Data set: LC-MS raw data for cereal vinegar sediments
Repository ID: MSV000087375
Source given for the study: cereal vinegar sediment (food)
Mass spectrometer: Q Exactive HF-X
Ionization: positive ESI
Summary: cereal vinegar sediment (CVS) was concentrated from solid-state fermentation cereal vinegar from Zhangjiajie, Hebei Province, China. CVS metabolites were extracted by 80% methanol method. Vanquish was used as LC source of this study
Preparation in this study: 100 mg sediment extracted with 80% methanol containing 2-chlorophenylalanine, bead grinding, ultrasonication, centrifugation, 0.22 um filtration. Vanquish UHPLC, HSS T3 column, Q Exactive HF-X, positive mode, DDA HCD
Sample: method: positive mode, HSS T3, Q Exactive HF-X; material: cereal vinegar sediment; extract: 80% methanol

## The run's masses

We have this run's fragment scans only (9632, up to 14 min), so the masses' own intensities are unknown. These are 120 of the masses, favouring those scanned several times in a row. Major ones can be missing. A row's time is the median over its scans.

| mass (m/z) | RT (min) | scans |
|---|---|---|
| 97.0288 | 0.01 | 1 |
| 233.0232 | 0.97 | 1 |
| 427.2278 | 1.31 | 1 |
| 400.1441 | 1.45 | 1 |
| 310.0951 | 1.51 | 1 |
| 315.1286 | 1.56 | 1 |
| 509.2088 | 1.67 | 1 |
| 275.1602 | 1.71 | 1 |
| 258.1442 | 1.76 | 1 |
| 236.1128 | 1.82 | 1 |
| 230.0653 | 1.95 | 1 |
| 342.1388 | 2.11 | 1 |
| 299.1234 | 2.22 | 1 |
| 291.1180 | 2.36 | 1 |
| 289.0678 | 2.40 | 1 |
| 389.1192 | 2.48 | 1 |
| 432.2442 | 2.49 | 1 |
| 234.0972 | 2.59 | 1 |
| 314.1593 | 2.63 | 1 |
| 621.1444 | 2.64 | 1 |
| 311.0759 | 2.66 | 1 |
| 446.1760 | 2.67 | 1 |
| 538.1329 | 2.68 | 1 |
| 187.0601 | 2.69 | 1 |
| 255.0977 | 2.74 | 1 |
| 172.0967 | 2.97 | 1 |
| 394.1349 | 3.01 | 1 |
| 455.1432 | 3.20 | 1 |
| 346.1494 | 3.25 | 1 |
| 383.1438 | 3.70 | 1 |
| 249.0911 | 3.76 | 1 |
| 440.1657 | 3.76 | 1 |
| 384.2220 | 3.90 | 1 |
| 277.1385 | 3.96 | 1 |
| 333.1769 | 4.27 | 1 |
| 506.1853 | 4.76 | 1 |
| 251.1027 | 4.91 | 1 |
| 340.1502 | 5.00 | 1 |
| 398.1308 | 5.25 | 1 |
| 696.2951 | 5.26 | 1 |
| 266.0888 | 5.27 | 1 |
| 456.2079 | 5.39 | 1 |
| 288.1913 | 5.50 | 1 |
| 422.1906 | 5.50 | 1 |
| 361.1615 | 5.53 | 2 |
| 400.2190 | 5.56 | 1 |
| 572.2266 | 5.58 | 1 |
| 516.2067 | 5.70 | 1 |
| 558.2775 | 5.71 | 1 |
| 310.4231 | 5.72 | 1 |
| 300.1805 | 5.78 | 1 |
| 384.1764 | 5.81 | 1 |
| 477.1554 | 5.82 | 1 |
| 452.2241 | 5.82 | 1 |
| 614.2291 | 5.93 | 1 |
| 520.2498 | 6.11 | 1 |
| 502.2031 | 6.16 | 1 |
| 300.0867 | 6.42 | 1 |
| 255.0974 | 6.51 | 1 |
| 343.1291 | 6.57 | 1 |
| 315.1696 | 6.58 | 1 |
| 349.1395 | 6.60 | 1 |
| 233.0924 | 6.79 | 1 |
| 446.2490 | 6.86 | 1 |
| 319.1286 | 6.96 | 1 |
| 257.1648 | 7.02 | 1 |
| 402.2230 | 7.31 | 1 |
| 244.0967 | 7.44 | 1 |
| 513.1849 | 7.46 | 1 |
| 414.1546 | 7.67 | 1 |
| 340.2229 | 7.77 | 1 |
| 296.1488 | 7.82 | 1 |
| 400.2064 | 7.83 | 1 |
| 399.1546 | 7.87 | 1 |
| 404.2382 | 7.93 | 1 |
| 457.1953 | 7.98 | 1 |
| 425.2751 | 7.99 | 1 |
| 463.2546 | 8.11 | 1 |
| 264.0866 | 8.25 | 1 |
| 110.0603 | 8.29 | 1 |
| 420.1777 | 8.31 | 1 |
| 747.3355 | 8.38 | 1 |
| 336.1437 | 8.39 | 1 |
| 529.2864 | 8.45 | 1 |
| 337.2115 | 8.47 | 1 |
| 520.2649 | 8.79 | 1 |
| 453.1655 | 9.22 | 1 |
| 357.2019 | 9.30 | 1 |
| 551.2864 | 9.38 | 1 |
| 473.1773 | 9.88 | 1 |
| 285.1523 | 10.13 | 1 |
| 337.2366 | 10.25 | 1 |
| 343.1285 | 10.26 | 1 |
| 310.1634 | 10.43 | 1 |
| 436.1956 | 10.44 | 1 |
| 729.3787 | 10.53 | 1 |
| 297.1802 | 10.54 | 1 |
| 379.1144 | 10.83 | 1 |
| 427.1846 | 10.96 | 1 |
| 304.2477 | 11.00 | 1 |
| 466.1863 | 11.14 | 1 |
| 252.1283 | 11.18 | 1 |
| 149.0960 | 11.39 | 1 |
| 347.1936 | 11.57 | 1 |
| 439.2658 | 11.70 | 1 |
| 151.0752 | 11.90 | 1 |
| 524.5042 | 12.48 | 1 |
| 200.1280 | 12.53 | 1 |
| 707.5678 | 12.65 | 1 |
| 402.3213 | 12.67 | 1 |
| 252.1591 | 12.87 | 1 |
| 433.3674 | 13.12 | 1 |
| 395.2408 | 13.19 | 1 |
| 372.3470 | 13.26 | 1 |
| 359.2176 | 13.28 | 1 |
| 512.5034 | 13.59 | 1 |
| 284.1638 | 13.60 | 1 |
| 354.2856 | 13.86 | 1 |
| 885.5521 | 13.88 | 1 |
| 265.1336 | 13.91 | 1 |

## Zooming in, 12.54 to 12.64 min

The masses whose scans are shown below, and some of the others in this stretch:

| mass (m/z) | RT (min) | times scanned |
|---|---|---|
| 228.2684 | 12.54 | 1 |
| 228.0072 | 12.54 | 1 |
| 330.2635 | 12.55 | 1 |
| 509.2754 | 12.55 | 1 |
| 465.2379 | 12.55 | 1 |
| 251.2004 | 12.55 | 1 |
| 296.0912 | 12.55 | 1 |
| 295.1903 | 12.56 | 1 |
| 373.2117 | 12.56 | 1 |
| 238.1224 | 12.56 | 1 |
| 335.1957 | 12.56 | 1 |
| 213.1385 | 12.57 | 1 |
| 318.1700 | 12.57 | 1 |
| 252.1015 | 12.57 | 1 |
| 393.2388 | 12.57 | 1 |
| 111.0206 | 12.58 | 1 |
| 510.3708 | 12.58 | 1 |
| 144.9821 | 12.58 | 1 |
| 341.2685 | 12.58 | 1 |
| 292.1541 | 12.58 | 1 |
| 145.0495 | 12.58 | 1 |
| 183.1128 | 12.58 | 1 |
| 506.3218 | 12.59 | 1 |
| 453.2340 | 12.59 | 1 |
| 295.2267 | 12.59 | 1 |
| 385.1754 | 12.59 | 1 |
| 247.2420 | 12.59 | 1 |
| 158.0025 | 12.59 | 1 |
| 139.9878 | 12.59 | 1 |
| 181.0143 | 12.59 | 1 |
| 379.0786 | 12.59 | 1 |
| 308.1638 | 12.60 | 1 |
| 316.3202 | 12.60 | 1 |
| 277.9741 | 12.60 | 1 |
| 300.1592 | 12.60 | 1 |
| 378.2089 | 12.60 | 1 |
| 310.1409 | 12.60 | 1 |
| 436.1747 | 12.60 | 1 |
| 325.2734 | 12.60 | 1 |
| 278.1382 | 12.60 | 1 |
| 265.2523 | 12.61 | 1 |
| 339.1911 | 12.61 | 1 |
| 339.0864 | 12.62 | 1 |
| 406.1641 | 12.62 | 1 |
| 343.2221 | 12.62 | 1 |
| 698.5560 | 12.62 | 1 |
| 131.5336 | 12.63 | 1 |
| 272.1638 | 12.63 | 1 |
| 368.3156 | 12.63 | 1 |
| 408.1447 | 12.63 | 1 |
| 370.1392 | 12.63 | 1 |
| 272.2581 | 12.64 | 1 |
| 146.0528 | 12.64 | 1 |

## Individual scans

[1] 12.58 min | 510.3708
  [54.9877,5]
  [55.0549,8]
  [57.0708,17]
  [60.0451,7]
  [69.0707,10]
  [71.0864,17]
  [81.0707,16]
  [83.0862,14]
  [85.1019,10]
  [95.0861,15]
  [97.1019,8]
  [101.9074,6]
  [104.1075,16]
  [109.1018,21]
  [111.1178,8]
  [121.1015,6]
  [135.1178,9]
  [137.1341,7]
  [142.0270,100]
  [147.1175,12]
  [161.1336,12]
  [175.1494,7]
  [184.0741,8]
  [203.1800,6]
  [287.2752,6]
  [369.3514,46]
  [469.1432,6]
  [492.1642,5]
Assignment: The ion is C29H53NO4P+.
Annotated peaks: m/z 55.0549 C4H7+; m/z 57.0708 C4H9+; m/z 60.0451 C2H6NO+; m/z 69.0707 C5H9+; m/z 71.0864 C5H11+; m/z 81.0707 C6H9+; m/z 83.0862 C6H11+; m/z 85.1019 C6H13+; m/z 95.0861 C7H11+; m/z 97.1019 C7H13+; m/z 104.1075 C5H14NO+; m/z 109.1018 C8H13+; m/z 111.1178 C8H15+; m/z 121.1015 C9H13+; m/z 135.1178 C10H15+; m/z 137.1341 C10H17+; m/z 142.0270 C2H9NO4P+; m/z 147.1175 C11H15+; m/z 161.1336 C12H17+; m/z 175.1494 C13H19+; m/z 184.0741 C5H15NO4P+; m/z 203.1800 C15H23+; m/z 287.2752 C21H35+

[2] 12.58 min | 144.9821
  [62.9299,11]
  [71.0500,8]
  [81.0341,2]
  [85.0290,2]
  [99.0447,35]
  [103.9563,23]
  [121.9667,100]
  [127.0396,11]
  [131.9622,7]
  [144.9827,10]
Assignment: Likely inorganic or metal-containing ion.

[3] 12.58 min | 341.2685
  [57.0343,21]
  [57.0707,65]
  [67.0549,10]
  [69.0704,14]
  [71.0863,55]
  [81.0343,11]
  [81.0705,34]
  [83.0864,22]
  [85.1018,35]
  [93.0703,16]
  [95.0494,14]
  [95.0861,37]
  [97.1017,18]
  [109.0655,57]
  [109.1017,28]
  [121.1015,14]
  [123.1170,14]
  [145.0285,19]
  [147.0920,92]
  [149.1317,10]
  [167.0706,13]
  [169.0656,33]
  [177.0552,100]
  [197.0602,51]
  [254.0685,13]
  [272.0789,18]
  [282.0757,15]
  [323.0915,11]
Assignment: The ion is C20H37O4+.
Annotated peaks: m/z 57.0343 C3H5O+; m/z 57.0707 C4H9+; m/z 67.0549 C5H7+; m/z 69.0704 C5H9+; m/z 71.0863 C5H11+; m/z 81.0343 C5H5O+; m/z 81.0705 C6H9+; m/z 83.0864 C6H11+; m/z 85.1018 C6H13+; m/z 93.0703 C7H9+; m/z 95.0494 C6H7O+; m/z 95.0861 C7H11+; m/z 97.1017 C7H13+; m/z 109.0655 C7H9O+; m/z 109.1017 C8H13+; m/z 121.1015 C9H13+; m/z 123.1170 C9H15+; m/z 167.0706 C9H11O3+

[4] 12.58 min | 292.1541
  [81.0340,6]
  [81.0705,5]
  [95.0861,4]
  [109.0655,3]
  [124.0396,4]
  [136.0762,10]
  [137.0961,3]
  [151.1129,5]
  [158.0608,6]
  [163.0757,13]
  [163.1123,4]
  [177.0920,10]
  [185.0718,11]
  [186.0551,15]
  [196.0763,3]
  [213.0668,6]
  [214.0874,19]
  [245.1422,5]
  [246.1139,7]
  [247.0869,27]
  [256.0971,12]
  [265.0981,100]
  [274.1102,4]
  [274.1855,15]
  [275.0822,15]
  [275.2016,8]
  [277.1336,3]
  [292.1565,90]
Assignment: Likely metal adduct ion.

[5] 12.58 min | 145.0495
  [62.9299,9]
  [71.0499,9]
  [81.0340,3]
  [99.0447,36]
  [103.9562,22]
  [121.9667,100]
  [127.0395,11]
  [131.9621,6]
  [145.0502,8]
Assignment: The ion is C6H9O4+. Much of the strong signal is not assigned to this ion.

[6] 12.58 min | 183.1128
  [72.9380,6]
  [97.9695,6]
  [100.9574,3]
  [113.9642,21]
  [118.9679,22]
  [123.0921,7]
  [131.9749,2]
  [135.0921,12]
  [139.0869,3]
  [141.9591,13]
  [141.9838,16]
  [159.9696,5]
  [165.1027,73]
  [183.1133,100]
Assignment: Best ion formula, uncertain: C9H15N2O2+.
Annotated peaks: m/z 123.0921 C7H11N2+ (C2H4O2 lost); m/z 135.0921 C8H11N2+ (CH4O2 lost); m/z 139.0869 C7H11N2O+ (C2H4O lost); m/z 165.1027 C9H13N2O+ (H2O lost); m/z 183.1133 C9H15N2O2+ (precursor)

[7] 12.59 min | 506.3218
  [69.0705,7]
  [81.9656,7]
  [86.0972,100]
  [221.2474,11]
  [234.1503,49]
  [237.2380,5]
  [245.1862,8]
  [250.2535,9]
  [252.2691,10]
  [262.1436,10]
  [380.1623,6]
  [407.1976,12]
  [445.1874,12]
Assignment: Low-mass fragments fit 86.0972 C5H12N+, 69.0705 C5H9+.

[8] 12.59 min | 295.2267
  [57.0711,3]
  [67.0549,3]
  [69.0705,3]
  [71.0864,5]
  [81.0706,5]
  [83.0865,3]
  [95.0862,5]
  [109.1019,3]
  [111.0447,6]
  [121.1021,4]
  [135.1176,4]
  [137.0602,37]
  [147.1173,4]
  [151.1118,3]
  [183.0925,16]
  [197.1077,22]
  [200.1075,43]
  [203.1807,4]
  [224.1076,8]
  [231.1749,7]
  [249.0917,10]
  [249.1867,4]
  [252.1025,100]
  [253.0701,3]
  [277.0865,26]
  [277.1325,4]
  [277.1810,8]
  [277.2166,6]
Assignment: Low-mass fragments fit 111.0447 C6H7O2+, 95.0862 C7H11+, 81.0706 C6H9+.

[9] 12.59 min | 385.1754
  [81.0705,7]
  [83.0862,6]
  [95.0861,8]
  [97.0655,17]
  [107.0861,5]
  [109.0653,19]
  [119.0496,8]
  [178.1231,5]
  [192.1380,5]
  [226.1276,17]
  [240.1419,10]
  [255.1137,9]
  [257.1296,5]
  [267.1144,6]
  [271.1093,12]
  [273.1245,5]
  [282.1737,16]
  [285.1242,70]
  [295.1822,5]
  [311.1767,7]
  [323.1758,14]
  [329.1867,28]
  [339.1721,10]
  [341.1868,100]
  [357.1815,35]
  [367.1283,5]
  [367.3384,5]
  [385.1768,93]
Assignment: Formula C21H24N2O5 ([M+H]+), rings plus double bonds: 11. No structure assigned.
Annotated peaks: m/z 81.0705 C6H9+; m/z 83.0862 C6H11+; m/z 95.0861 C7H11+; m/z 97.0655 C6H9O+; m/z 107.0861 C8H11+; m/z 109.0653 C7H9O+; m/z 119.0496 C8H7O+; m/z 178.1231 C11H16NO+; m/z 255.1137 C15H15N2O2+; m/z 257.1296 C15H17N2O2+; m/z 267.1144 C16H15N2O2+; m/z 271.1093 C15H15N2O3+; m/z 273.1245 C15H17N2O3+; m/z 282.1737 C18H22N2O+•; m/z 285.1242 C16H17N2O3+; m/z 295.1822 C19H23N2O+ (C2H2O4 lost); m/z 311.1767 C19H23N2O2+ (C2H2O3 lost); m/z 323.1758 C20H23N2O2+ (CH2O3 lost); m/z 329.1867 C19H25N2O3+ (C2O2 lost); m/z 339.1721 C20H23N2O3+ (CH2O2 lost); m/z 341.1868 C20H25N2O3+ (CO2 lost); m/z 357.1815 C20H25N2O4+ (CO lost); m/z 385.1768 C21H25N2O5+ (precursor)

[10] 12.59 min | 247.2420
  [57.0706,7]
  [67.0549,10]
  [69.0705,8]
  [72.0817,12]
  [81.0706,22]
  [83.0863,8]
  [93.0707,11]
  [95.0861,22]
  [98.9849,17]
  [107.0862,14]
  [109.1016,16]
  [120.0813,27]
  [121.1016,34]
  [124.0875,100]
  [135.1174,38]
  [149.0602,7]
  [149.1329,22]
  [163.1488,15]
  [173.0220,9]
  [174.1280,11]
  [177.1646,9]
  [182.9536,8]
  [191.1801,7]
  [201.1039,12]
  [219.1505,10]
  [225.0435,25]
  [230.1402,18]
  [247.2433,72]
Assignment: Low-mass fragments fit 163.1488 C12H19+, 149.1329 C11H17+, 135.1174 C10H15+, 121.1016 C9H13+, 109.1016 C8H13+, 107.0862 C8H11+, 95.0861 C7H11+, 93.0707 C7H9+, 83.0863 C6H11+, 81.0706 C6H9+, 69.0705 C5H9+, 67.0549 C5H7+, 57.0706 C4H9+.

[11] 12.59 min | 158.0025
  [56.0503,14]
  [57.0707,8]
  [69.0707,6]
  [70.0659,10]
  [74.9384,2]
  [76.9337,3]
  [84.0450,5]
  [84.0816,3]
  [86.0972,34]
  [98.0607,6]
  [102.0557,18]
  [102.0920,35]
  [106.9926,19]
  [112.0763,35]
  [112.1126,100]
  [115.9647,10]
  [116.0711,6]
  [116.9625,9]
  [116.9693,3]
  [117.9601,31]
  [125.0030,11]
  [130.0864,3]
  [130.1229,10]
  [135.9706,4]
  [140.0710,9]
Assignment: No confident match or formula.

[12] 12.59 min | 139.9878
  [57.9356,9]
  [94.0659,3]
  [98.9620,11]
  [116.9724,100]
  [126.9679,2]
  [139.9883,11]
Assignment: Likely inorganic or metal-containing ion.

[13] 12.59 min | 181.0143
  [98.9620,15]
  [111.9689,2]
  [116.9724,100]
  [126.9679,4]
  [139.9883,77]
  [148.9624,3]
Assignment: Likely inorganic or metal-containing ion.

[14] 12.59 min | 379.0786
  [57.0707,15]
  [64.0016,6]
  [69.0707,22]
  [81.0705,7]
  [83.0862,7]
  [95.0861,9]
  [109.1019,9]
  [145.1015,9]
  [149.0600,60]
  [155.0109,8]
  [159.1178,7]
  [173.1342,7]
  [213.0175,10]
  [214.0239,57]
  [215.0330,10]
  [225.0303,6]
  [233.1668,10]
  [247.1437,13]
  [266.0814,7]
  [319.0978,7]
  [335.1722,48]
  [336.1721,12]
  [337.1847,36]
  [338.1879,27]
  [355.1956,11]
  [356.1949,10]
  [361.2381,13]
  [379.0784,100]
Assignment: Best ion formula, uncertain: C19H16NaO7+.

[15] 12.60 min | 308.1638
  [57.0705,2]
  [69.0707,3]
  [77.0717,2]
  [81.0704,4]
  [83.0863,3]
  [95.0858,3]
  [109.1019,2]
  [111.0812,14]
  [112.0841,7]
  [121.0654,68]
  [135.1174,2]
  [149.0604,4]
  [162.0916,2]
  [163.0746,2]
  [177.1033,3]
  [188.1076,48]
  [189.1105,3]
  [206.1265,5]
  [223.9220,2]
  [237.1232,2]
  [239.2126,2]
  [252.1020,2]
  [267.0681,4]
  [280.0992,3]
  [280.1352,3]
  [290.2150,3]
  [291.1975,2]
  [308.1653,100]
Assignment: The ion is C20H22NO2+.
Annotated peaks: m/z 69.0707 C5H9+; m/z 81.0704 C6H9+; m/z 83.0863 C6H11+; m/z 111.0812 C7H11O+; m/z 121.0654 C8H9O+; m/z 149.0604 C9H9O2+; m/z 188.1076 C12H14NO+; m/z 308.1653 C20H22NO2+ (precursor)

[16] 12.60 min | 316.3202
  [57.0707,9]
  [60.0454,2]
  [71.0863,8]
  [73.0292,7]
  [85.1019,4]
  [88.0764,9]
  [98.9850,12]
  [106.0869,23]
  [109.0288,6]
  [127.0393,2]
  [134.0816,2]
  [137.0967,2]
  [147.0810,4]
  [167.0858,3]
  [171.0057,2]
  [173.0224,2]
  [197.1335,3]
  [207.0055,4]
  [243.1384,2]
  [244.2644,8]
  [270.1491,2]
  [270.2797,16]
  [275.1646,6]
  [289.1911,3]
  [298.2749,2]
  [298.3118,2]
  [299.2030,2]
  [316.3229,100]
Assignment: Best ion formula, uncertain: C19H42NO2+.
Chance of each structure for C19H38O2 [M+NH4]+: FA 19:0, CCCCCCCCCCCCCCCCCCC(=O)O, p=24%; Methyl stearate, CCCCCCCCCCCCCCCCCC(=O)OC, p=8%; none of these, p=68%
Annotated peaks: m/z 57.0707 C4H9+; m/z 60.0454 C2H6NO+; m/z 71.0863 C5H11+; m/z 73.0292 C3H5O2+; m/z 85.1019 C6H13+; m/z 88.0764 C4H10NO+; m/z 106.0869 C4H12NO2+; m/z 244.2644 C15H34NO+ (C4H8O lost); m/z 270.2797 C17H36NO+ (C2H6O lost); m/z 298.3118 C19H40NO+ (H2O lost); m/z 316.3229 C19H42NO2+ (precursor)

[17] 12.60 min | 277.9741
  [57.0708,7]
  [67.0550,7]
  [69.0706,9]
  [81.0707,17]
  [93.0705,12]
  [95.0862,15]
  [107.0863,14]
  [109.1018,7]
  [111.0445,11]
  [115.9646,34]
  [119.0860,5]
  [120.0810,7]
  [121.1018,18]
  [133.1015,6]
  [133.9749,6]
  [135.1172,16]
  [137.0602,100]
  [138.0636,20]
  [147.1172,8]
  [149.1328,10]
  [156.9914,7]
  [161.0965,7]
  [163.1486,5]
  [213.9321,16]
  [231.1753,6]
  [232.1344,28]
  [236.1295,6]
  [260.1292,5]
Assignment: Low-mass fragments fit 69.0706 C5H9+, 67.0550 C5H7+.

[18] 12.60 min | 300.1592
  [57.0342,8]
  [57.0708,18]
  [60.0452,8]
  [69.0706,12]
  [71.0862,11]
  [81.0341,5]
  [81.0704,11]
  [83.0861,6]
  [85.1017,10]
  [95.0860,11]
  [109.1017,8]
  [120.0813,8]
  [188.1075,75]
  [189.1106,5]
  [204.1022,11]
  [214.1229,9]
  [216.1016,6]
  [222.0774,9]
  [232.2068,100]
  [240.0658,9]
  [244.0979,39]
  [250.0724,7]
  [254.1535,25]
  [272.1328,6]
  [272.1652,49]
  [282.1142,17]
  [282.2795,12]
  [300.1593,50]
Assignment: The ion is C18H22NO3+.
Annotated peaks: m/z 57.0342 C3H5O+; m/z 57.0708 C4H9+; m/z 60.0452 C2H6NO+; m/z 69.0706 C5H9+; m/z 71.0862 C5H11+; m/z 81.0341 C5H5O+; m/z 81.0704 C6H9+; m/z 83.0861 C6H11+; m/z 85.1017 C6H13+; m/z 95.0860 C7H11+; m/z 109.1017 C8H13+; m/z 120.0813 C8H10N+; m/z 188.1075 C12H14NO+; m/z 204.1022 C12H14NO2+ (C6H8O lost); m/z 214.1229 C14H16NO+ (C4H6O2 lost); m/z 244.0979 C14H14NO3+ (C4H8 lost); m/z 272.1652 C17H22NO2+ (CO lost); m/z 300.1593 C18H22NO3+ (precursor)

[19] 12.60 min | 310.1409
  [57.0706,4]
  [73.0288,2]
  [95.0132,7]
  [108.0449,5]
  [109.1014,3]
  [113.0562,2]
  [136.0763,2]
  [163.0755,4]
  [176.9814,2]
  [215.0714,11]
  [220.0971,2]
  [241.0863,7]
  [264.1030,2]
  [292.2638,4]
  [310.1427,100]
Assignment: Best ion formula, uncertain: C17H21NNaO3+.
Annotated peaks: m/z 57.0706 C4H9+; m/z 73.0288 C3H5O2+; m/z 95.0132 C5H3O2+; m/z 108.0449 C6H6NO+; m/z 109.1014 C8H13+; m/z 136.0763 C8H10NO+; m/z 163.0755 C10H11O2+; m/z 215.0714 C13H11O3+ (C4H10NNa lost); m/z 220.0971 C12H14NO3+ (C5H7Na lost); m/z 241.0863 C15H13O3+; m/z 310.1427 C17H21NNaO3+ (precursor)

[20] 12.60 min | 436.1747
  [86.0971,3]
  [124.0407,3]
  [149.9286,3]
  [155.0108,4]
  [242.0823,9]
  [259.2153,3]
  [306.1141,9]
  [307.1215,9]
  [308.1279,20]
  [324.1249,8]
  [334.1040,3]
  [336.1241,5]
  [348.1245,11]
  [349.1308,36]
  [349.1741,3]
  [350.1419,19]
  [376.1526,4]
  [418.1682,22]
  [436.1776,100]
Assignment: Best ion formula, uncertain: C25H26NO6+.

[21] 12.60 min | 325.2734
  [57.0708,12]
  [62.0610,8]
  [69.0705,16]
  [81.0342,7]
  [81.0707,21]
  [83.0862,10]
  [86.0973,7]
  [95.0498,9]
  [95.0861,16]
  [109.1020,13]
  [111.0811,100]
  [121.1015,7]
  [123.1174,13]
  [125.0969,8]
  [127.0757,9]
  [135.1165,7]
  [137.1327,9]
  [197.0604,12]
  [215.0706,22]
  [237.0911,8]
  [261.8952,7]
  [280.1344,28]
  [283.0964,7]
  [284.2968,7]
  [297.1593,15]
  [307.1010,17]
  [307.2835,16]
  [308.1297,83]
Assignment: The ion is C20H37O3+.
Annotated peaks: m/z 57.0708 C4H9+; m/z 69.0705 C5H9+; m/z 81.0342 C5H5O+; m/z 81.0707 C6H9+; m/z 83.0862 C6H11+; m/z 95.0498 C6H7O+; m/z 95.0861 C7H11+; m/z 109.1020 C8H13+; m/z 111.0811 C7H11O+; m/z 121.1015 C9H13+; m/z 123.1174 C9H15+; m/z 125.0969 C8H13O+; m/z 127.0757 C7H11O2+; m/z 135.1165 C10H15+; m/z 137.1327 C10H17+

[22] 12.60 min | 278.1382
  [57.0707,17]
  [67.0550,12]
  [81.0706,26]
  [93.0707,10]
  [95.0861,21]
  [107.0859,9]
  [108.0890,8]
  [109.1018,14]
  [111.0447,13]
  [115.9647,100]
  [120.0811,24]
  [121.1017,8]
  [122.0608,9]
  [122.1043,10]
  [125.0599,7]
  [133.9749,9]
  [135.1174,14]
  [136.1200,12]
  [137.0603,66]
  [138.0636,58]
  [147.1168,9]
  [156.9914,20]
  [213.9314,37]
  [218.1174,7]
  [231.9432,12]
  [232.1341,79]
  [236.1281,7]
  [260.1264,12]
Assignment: Ion C15H20NO4+, likely [M+H]+ of C15H19NO4; structure open.
Annotated peaks: m/z 57.0707 C4H9+; m/z 67.0550 C5H7+; m/z 81.0706 C6H9+; m/z 93.0707 C7H9+; m/z 95.0861 C7H11+; m/z 107.0859 C8H11+; m/z 109.1018 C8H13+; m/z 111.0447 C6H7O2+; m/z 120.0811 C8H10N+; m/z 121.1017 C9H13+; m/z 122.0608 C7H8NO+; m/z 125.0599 C7H9O2+; m/z 135.1174 C10H15+; m/z 137.0603 C8H9O2+; m/z 147.1168 C11H15+; m/z 232.1341 C14H18NO2+ (CH2O2 lost)

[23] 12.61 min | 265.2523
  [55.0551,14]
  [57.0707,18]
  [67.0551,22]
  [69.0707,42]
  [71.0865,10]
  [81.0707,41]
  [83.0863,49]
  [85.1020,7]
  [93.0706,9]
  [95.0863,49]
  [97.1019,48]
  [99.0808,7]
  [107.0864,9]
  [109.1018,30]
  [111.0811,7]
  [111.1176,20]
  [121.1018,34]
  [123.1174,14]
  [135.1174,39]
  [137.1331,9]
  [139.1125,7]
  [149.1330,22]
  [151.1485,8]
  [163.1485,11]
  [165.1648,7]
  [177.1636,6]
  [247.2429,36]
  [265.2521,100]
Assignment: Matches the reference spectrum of FA 18:1: C18H34O2, ion [M+H-H2O]+.
Annotated peaks: m/z 55.0551 C4H7+; m/z 57.0707 C4H9+; m/z 67.0551 C5H7+; m/z 69.0707 C5H9+; m/z 71.0865 C5H11+; m/z 81.0707 C6H9+; m/z 83.0863 C6H11+; m/z 85.1020 C6H13+; m/z 93.0706 C7H9+; m/z 95.0863 C7H11+; m/z 97.1019 C7H13+; m/z 99.0808 C6H11O+; m/z 107.0864 C8H11+; m/z 109.1018 C8H13+; m/z 111.0811 C7H11O+; m/z 111.1176 C8H15+; m/z 121.1018 C9H13+; m/z 123.1174 C9H15+; m/z 135.1174 C10H15+; m/z 137.1331 C10H17+; m/z 139.1125 C9H15O+; m/z 149.1330 C11H17+; m/z 151.1485 C11H19+; m/z 163.1485 C12H19+; m/z 165.1648 C12H21+; m/z 177.1636 C13H21+ (C5H12O lost); m/z 247.2429 C18H31+ (H2O lost); m/z 265.2521 C18H33O+ (precursor)

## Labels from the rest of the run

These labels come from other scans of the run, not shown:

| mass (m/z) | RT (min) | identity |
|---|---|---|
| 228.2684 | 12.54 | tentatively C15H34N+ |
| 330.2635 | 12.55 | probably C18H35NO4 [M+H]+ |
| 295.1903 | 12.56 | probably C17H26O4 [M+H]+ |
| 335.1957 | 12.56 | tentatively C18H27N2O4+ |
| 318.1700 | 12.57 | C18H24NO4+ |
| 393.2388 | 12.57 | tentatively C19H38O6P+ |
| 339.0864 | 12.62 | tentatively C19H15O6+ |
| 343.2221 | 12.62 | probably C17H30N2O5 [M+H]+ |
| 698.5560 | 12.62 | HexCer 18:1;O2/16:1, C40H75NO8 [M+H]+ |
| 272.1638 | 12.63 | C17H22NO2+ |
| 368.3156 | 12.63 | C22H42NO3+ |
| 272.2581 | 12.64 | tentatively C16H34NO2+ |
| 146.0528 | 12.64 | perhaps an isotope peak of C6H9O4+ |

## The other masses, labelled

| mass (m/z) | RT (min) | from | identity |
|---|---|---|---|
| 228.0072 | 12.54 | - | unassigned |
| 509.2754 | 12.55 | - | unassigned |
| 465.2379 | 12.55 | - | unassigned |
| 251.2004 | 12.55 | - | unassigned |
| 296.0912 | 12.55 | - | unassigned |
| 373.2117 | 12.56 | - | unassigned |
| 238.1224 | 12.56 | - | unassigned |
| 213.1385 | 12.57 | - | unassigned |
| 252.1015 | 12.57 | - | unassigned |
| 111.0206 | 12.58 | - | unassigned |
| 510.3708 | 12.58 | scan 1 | C29H53NO4P+ |
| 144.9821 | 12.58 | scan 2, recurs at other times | probably an inorganic or metal-containing ion (perhaps background, or a peak's tail) |
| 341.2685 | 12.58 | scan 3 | C20H37O4+ |
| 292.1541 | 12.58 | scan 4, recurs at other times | probably a metal adduct ion (perhaps background, or a peak's tail) |
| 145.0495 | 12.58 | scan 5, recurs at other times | probably C6H9O4+ (the spectrum may be mixed) (perhaps background, or a peak's tail) |
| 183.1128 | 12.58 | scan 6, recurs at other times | tentatively C9H15N2O2+ (perhaps background, or a peak's tail) |
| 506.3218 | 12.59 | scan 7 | unassigned |
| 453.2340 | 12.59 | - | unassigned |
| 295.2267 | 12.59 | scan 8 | unassigned |
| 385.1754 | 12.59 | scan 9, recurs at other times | probably C21H24N2O5 [M+H]+ (perhaps background, or a peak's tail) |
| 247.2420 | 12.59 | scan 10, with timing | probably [M+H-2H2O]+ of the molecule that gives 265.2523 (putatively FA 18:1) |
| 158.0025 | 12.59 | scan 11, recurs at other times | unassigned (perhaps background, or a peak's tail) |
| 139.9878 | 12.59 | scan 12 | probably an inorganic or metal-containing ion |
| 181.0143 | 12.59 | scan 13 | probably an inorganic or metal-containing ion |
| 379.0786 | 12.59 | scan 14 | tentatively C19H16NaO7+ |
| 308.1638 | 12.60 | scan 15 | C20H22NO2+ |
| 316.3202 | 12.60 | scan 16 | tentatively C19H42NO2+ |
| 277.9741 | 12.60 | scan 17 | unassigned |
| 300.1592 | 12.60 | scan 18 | C18H22NO3+ |
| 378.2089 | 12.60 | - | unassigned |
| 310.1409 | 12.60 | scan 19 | tentatively C17H21NNaO3+ |
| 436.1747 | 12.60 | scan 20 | tentatively C25H26NO6+ |
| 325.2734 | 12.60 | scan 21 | C20H37O3+ |
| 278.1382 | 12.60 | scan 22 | probably C15H19NO4 [M+H]+ |
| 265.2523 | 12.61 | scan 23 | putatively FA 18:1, C18H34O2 [M+H-H2O]+ |
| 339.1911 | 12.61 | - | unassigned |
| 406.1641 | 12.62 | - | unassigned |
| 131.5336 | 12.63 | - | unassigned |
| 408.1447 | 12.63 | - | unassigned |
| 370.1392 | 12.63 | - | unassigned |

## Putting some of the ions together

- At 12.61 min, 2 masses probably come from one molecule, putatively FA 18:1 (C18H34O2): 265.2523 [M+H-H2O]+ and 247.2420 [M+H-2H2O]+.